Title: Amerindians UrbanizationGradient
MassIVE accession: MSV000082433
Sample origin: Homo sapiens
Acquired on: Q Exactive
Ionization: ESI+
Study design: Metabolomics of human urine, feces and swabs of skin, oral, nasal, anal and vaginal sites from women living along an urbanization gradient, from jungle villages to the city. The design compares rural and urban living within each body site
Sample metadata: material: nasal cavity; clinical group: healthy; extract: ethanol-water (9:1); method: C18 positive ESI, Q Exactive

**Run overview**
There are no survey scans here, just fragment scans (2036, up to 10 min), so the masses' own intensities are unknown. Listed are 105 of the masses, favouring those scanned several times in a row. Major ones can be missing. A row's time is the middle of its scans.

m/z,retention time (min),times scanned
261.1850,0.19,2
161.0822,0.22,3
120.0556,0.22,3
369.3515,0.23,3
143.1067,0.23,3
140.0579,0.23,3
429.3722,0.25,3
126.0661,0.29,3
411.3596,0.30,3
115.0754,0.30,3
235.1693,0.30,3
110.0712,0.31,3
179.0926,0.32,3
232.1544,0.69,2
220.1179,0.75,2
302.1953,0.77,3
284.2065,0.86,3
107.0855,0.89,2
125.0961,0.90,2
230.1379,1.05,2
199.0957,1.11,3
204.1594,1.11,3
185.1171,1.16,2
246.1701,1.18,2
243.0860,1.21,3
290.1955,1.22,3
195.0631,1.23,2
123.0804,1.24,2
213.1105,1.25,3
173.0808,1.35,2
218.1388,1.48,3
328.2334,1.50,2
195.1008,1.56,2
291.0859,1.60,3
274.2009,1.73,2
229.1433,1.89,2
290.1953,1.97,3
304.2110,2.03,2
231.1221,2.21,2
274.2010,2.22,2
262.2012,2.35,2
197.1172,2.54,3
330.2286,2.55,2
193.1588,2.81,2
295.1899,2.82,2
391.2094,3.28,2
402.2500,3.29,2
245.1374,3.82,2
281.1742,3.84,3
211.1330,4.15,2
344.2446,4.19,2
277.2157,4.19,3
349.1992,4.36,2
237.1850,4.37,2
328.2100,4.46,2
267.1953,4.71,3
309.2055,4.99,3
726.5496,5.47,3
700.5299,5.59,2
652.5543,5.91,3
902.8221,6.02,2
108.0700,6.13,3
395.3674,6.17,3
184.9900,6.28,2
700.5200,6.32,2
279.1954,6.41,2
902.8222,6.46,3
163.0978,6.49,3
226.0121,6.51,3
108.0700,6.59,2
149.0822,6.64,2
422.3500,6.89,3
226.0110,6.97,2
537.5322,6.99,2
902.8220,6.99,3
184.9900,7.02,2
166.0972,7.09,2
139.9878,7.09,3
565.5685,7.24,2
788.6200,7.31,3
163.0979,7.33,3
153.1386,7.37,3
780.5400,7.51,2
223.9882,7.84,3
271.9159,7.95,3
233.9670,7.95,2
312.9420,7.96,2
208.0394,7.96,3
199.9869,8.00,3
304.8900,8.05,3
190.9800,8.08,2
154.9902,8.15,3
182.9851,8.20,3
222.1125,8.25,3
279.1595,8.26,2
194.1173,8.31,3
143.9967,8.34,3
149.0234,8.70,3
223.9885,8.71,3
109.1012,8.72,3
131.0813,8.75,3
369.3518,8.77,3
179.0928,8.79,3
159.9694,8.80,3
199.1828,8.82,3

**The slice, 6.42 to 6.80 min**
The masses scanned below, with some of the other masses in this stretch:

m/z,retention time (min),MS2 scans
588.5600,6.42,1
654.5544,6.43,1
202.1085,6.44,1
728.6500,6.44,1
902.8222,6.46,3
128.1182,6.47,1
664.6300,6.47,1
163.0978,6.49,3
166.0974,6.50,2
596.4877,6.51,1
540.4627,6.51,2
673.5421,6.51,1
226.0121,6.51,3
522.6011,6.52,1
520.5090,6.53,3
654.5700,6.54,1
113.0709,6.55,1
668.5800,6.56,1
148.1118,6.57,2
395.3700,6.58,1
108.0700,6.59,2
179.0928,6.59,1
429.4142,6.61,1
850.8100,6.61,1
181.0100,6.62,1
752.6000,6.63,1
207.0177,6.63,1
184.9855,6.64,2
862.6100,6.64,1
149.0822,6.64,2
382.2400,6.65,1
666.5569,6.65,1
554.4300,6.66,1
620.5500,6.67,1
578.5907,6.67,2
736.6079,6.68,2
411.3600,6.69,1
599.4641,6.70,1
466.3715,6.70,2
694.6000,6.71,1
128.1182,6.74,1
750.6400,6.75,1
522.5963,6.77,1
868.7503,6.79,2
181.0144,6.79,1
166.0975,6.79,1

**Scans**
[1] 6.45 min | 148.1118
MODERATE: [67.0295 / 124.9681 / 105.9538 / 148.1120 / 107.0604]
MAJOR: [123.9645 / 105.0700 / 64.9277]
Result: The ion is C10H14N+. This scan alone may not settle the call. Much of the strong signal is not assigned to this ion.

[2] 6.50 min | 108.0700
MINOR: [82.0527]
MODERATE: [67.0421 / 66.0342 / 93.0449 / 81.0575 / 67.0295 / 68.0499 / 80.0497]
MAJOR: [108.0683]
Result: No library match. No formula scored well. Fragments with one fitting formula: 93.0449 C5H5N2+, 80.0497 C5H6N+, 68.0499 C4H6N+, 67.0295 C3H3N2+, 66.0342 C4H4N+.

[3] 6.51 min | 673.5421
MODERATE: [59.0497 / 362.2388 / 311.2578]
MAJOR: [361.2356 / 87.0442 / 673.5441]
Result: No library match. No formula scored well. Fragments with one fitting formula: 87.0442 C4H7O2+, 59.0497 C3H7O+.

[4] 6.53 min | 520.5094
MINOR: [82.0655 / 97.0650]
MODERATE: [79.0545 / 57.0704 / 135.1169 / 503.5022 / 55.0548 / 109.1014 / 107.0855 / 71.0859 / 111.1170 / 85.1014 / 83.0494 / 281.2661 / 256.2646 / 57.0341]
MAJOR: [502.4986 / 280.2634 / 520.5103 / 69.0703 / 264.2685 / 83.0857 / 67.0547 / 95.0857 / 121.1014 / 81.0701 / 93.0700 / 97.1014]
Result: Ion C34H66NO2+, likely [M+H-H2O]+ of C34H67NO3; structure open.
Assigned peaks:
- m/z 55.0548 C4H7+
- m/z 57.0341 C3H5O+
- m/z 57.0704 C4H9+
- m/z 67.0547 C5H7+
- m/z 69.0703 C5H9+
- m/z 71.0859 C5H11+
- m/z 79.0545 C6H7+
- m/z 81.0701 C6H9+
- m/z 82.0655 C5H8N+
- m/z 83.0494 C5H7O+
- m/z 83.0857 C6H11+
- m/z 85.1014 C6H13+
- m/z 93.0700 C7H9+
- m/z 95.0857 C7H11+
- m/z 97.0650 C6H9O+
- m/z 97.1014 C7H13+
- m/z 107.0855 C8H11+
- m/z 109.1014 C8H13+
- m/z 111.1170 C8H15+
- m/z 135.1169 C10H15+
- m/z 256.2646 C16H34NO+
- m/z 264.2685 C18H34N+
- m/z 280.2634 C18H34NO+
- m/z 502.4986 C34H64NO+
- m/z 520.5103 C34H66NO2+ precursor

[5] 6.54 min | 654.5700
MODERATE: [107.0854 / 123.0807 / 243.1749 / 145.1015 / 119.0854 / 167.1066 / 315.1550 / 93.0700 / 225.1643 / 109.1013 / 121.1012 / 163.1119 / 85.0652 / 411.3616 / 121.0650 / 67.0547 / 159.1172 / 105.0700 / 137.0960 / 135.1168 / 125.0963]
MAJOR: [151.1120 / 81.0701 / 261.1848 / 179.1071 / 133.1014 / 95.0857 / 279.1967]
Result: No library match. Ranked ion formulas (unconfirmed): C39H76NO6+ 0.40. Fragments with one fitting formula: 163.1119 C11H15O+, 159.1172 C12H15+, 151.1120 C10H15O+, 145.1015 C11H13+, 135.1168 C10H15+, 121.0650 C8H9O+, 119.0854 C9H11+, 109.1013 C8H13+, 107.0854 C8H11+, 105.0700 C8H9+, 95.0857 C7H11+, 93.0700 C7H9+, 85.0652 C5H9O+, 81.0701 C6H9+, 67.0547 C5H7+.

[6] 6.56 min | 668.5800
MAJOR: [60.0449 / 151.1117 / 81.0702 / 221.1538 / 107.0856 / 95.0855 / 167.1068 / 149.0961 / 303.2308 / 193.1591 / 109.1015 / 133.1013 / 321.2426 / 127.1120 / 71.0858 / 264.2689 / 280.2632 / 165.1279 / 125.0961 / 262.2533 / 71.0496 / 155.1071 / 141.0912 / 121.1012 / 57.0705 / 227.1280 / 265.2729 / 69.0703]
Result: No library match. Ranked ion formulas (unconfirmed): C40H78NO6+ 0.61. Assuming C40H78NO6+: fragments: 321.2426 C20H33O3+, 303.2308 C20H31O2+, 280.2632 C18H34NO+, 264.2689 C18H34N+, 262.2533 C18H32N+, 227.1280 C12H19O4+, 221.1538 C14H21O2+, 193.1591 C13H21O+, 167.1068 C10H15O2+, 165.1279 C11H17O+, 155.1071 C9H15O2+, 151.1117 C10H15O+, 149.0961 C10H13O+, 141.0912 C8H13O2+, 127.1120 C8H15O+, 109.1015 C8H13+, 107.0856 C8H11+, 95.0855 C7H11+, 81.0702 C6H9+, 71.0858 C5H11+, 71.0496 C4H7O+, 69.0703 C5H9+, 57.0705 C4H9+.

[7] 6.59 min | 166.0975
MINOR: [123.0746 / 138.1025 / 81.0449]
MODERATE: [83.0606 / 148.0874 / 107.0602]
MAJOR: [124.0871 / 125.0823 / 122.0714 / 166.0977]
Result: Ion C8H12N3O+, likely [M+H]+ of C8H11N3O; structure open.
Ranked candidates for C8H11N3O [M+H]+:
- N-[(2-methylpyrimidin-4-yl)methyl]acetamide, CC(=O)NCc1ccnc(C)n1 (5%)
- CC(=O)Cc1cnc(C)nc1N (in silico) (5%)
- Cc1ncc(CCC=O)c(N)n1 (in silico) (3%)
- not listed (87%)
Assigned peaks:
- m/z 81.0449 C4H5N2+
- m/z 83.0606 C4H7N2+
- m/z 107.0602 C6H7N2+
- m/z 122.0714 C6H8N3+
- m/z 124.0871 C6H10N3+
- m/z 138.1025 C7H12N3+
- m/z 148.0874 C8H10N3+
- m/z 166.0977 C8H12N3O+ precursor

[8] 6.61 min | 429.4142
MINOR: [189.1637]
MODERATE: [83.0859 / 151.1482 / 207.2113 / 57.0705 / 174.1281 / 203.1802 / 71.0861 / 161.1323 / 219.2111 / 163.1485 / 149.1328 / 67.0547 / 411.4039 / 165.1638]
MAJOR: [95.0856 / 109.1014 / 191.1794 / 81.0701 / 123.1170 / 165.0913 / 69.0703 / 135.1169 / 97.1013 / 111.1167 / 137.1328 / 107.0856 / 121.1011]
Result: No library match. No formula scored well. Fragments with one fitting formula: 174.1281 C12H16N+, 165.1638 C12H21+, 163.1485 C12H19+, 161.1323 C12H17+, 151.1482 C11H19+, 149.1328 C11H17+, 137.1328 C10H17+, 135.1169 C10H15+, 123.1170 C9H15+, 111.1167 C8H15+, 109.1014 C8H13+, 107.0856 C8H11+, 97.1013 C7H13+, 95.0856 C7H11+, 83.0859 C6H11+, 81.0701 C6H9+, 71.0861 C5H11+, 69.0703 C5H9+, 67.0547 C5H7+, 57.0705 C4H9+.

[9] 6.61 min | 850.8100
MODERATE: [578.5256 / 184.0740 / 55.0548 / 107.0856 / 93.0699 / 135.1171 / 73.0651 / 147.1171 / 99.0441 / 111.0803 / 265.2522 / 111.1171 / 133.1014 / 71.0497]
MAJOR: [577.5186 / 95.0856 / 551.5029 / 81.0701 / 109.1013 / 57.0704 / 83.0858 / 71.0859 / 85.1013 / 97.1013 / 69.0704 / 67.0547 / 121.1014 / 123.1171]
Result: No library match. No formula scored well. Fragments with one fitting formula: 147.1171 C11H15+, 135.1171 C10H15+, 123.1171 C9H15+, 111.1171 C8H15+, 109.1013 C8H13+, 107.0856 C8H11+, 97.1013 C7H13+, 95.0856 C7H11+, 93.0699 C7H9+, 85.1013 C6H13+, 83.0858 C6H11+, 81.0701 C6H9+, 73.0651 C4H9O+, 71.0859 C5H11+, 71.0497 C4H7O+, 69.0704 C5H9+, 67.0547 C5H7+, 57.0704 C4H9+, 55.0548 C4H7+.

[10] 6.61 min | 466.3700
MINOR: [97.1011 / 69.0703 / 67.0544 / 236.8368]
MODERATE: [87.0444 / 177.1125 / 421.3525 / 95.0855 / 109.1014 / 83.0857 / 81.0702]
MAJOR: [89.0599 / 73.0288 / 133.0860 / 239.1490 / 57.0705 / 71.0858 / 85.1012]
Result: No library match. No formula scored well. Fragments with one fitting formula: 109.1014 C8H13+, 95.0855 C7H11+, 89.0599 C4H9O2+, 87.0444 C4H7O2+, 85.1012 C6H13+, 83.0857 C6H11+, 81.0702 C6H9+, 73.0288 C3H5O2+, 71.0858 C5H11+, 57.0705 C4H9+.

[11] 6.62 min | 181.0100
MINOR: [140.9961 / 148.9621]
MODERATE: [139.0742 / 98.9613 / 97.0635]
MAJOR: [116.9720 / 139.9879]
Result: Likely inorganic or metal-containing ion. This scan alone may not settle the call.

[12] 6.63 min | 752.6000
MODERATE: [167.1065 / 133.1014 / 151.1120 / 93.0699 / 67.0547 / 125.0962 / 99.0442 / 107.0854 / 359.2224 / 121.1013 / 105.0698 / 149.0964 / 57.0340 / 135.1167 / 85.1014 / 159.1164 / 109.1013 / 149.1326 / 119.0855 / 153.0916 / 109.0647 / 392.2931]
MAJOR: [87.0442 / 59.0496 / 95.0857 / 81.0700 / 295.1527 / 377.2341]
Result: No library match. Ranked ion formulas (unconfirmed): C44H82NO8+ 0.33. Fragments with one fitting formula: 159.1164 C12H15+, 151.1120 C10H15O+, 149.1326 C11H17+, 149.0964 C10H13O+, 135.1167 C10H15+, 119.0855 C9H11+, 109.1013 C8H13+, 107.0854 C8H11+, 105.0698 C8H9+, 99.0442 C5H7O2+, 95.0857 C7H11+, 93.0699 C7H9+, 87.0442 C4H7O2+, 85.1014 C6H13+, 81.0700 C6H9+, 67.0547 C5H7+, 59.0496 C3H7O+, 57.0340 C3H5O+.

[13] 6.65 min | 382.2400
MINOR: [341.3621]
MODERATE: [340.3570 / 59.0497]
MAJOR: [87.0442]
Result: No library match. Ranked ion formulas (unconfirmed): C21H36NO3S+ 0.35. Fragments with one fitting formula: 87.0442 C4H7O2+, 59.0497 C3H7O+.

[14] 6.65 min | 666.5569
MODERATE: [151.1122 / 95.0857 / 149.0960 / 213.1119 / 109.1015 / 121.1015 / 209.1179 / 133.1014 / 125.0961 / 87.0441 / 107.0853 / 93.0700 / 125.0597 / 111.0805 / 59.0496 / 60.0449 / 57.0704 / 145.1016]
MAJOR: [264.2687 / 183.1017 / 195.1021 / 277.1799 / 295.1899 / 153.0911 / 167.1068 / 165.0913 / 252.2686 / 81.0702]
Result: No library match. Ranked ion formulas (unconfirmed): C40H77NO4P+ 0.24. Fragments with one fitting formula: 151.1122 C10H15O+, 145.1016 C11H13+, 109.1015 C8H13+, 107.0853 C8H11+, 95.0857 C7H11+, 93.0700 C7H9+, 87.0441 C4H7O2+, 81.0702 C6H9+, 60.0449 C2H6NO+, 59.0496 C3H7O+, 57.0704 C4H9+.

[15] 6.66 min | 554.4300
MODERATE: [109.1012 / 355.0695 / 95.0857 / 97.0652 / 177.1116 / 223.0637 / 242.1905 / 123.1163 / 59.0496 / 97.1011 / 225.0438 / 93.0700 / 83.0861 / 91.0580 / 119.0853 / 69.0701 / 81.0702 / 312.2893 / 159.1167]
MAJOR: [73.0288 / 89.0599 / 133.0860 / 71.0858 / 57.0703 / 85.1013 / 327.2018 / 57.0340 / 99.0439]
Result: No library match. No formula scored well. Fragments with one fitting formula: 159.1167 C12H15+, 123.1163 C9H15+, 119.0853 C9H11+, 109.1012 C8H13+, 97.1011 C7H13+, 97.0652 C6H9O+, 95.0857 C7H11+, 93.0700 C7H9+, 89.0599 C4H9O2+, 85.1013 C6H13+, 83.0861 C6H11+, 81.0702 C6H9+, 73.0288 C3H5O2+, 71.0858 C5H11+, 69.0701 C5H9+, 59.0496 C3H7O+, 57.0703 C4H9+, 57.0340 C3H5O+.

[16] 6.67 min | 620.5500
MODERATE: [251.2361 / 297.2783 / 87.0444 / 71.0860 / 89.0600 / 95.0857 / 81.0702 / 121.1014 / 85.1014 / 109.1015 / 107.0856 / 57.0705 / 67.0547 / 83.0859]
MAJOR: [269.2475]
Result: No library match. No formula scored well. Fragments with one fitting formula: 109.1015 C8H13+, 107.0856 C8H11+, 95.0857 C7H11+, 89.0600 C4H9O2+, 87.0444 C4H7O2+, 85.1014 C6H13+, 83.0859 C6H11+, 81.0702 C6H9+, 71.0860 C5H11+, 67.0547 C5H7+, 57.0705 C4H9+.

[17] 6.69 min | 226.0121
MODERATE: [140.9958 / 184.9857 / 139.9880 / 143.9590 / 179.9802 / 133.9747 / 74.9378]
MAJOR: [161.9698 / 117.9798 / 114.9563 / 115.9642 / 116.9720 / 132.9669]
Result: Likely inorganic or metal-containing ion.

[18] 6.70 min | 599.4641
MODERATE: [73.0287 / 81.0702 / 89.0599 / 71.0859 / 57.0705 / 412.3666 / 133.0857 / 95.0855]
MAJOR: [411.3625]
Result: Ion C38H63O5+, likely [M+H]+ of C38H62O5; structure open.
Ranked candidates for C38H62O5 [M+H]+:
- CCC(CCC(C)C1CCC2C3C(=O)C=C4CC(OC(=O)CCCCCCCC(=O)O)CCC4(C)C3CCC12C)C(C)C (in silico) (13%)
- CCCCCCCCCCCCC=CC12C(=O)OC3(C)OC4(C)OC(=O)C(=CC1CCCCCCCCCCCC)C4C32 (6%)
- not listed (81%)
Assigned peaks:
- m/z 57.0705 C4H9+
- m/z 71.0859 C5H11+
- m/z 73.0287 C3H5O2+
- m/z 81.0702 C6H9+
- m/z 95.0855 C7H11+
- m/z 411.3625 C29H47O+

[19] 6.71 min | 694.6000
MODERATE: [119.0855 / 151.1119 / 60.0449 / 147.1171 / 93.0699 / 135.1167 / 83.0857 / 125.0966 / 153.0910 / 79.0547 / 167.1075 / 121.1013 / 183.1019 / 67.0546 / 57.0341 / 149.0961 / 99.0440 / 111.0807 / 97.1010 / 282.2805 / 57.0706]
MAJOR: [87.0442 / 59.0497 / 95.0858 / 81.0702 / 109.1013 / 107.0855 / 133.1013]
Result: Tentative composition C42H80NO6+. Another ion of the same compound would help confirm this.
Assigned peaks:
- m/z 57.0341 C3H5O+
- m/z 57.0706 C4H9+
- m/z 59.0497 C3H7O+
- m/z 60.0449 C2H6NO+
- m/z 67.0546 C5H7+
- m/z 79.0547 C6H7+
- m/z 81.0702 C6H9+
- m/z 83.0857 C6H11+
- m/z 87.0442 C4H7O2+
- m/z 93.0699 C7H9+
- m/z 95.0858 C7H11+
- m/z 97.1010 C7H13+
- m/z 99.0440 C5H7O2+
- m/z 107.0855 C8H11+
- m/z 109.1013 C8H13+
- m/z 111.0807 C7H11O+
- m/z 119.0855 C9H11+
- m/z 135.1167 C10H15+
- m/z 147.1171 C11H15+
- m/z 149.0961 C10H13O+
- m/z 151.1119 C10H15O+
- m/z 153.0910 C9H13O2+
- m/z 167.1075 C10H15O2+
- m/z 183.1019 C10H15O3+
- m/z 282.2805 C18H36NO+

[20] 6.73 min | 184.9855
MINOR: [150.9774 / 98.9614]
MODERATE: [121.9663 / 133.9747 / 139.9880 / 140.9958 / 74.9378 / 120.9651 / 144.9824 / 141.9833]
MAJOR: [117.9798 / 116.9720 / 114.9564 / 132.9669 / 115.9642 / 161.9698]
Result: Likely inorganic or metal-containing ion.

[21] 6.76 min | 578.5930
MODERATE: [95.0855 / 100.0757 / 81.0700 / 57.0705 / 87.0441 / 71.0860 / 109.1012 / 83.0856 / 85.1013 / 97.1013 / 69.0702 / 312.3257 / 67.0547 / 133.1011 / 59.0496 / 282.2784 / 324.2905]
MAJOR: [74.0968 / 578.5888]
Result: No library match. No formula scored well. Fragments with one fitting formula: 109.1012 C8H13+, 97.1013 C7H13+, 95.0855 C7H11+, 87.0441 C4H7O2+, 85.1013 C6H13+, 83.0856 C6H11+, 81.0700 C6H9+, 74.0968 C4H12N+, 71.0860 C5H11+, 69.0702 C5H9+, 67.0547 C5H7+, 59.0496 C3H7O+, 57.0705 C4H9+.

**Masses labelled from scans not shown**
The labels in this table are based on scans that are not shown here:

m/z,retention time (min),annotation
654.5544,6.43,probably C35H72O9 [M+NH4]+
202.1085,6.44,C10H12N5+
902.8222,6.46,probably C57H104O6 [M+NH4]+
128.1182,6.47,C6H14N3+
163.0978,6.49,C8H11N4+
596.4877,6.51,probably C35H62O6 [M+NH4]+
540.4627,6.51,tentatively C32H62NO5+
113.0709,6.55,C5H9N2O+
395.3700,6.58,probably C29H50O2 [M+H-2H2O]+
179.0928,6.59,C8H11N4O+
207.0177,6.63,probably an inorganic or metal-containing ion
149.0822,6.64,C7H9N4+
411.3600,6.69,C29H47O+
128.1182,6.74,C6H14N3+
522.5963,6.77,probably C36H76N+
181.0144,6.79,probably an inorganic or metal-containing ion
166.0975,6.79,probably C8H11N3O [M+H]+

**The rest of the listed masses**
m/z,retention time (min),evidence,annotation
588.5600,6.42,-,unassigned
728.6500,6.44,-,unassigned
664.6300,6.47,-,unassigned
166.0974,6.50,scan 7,probably C8H11N3O [M+H]+
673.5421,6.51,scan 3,unassigned
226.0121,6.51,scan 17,probably an inorganic or metal-containing ion
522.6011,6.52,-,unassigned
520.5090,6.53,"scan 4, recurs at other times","probably C34H67NO3 [M+H-H2O]+ (perhaps background, or a peak's tail)"
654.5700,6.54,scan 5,unassigned
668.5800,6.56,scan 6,unassigned
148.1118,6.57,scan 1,probably C10H14N+ (the spectrum may be mixed)
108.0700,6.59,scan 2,unassigned
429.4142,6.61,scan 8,unassigned
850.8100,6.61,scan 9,unassigned
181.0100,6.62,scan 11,probably an inorganic or metal-containing ion
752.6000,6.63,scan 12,unassigned
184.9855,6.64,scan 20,probably an inorganic or metal-containing ion
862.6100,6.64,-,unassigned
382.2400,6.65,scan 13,unassigned
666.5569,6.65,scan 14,unassigned
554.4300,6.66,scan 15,unassigned
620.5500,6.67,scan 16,unassigned
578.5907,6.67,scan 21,unassigned
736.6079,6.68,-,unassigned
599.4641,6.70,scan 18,probably C38H62O5 [M+H]+
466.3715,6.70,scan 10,unassigned
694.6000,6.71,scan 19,tentatively C42H80NO6+
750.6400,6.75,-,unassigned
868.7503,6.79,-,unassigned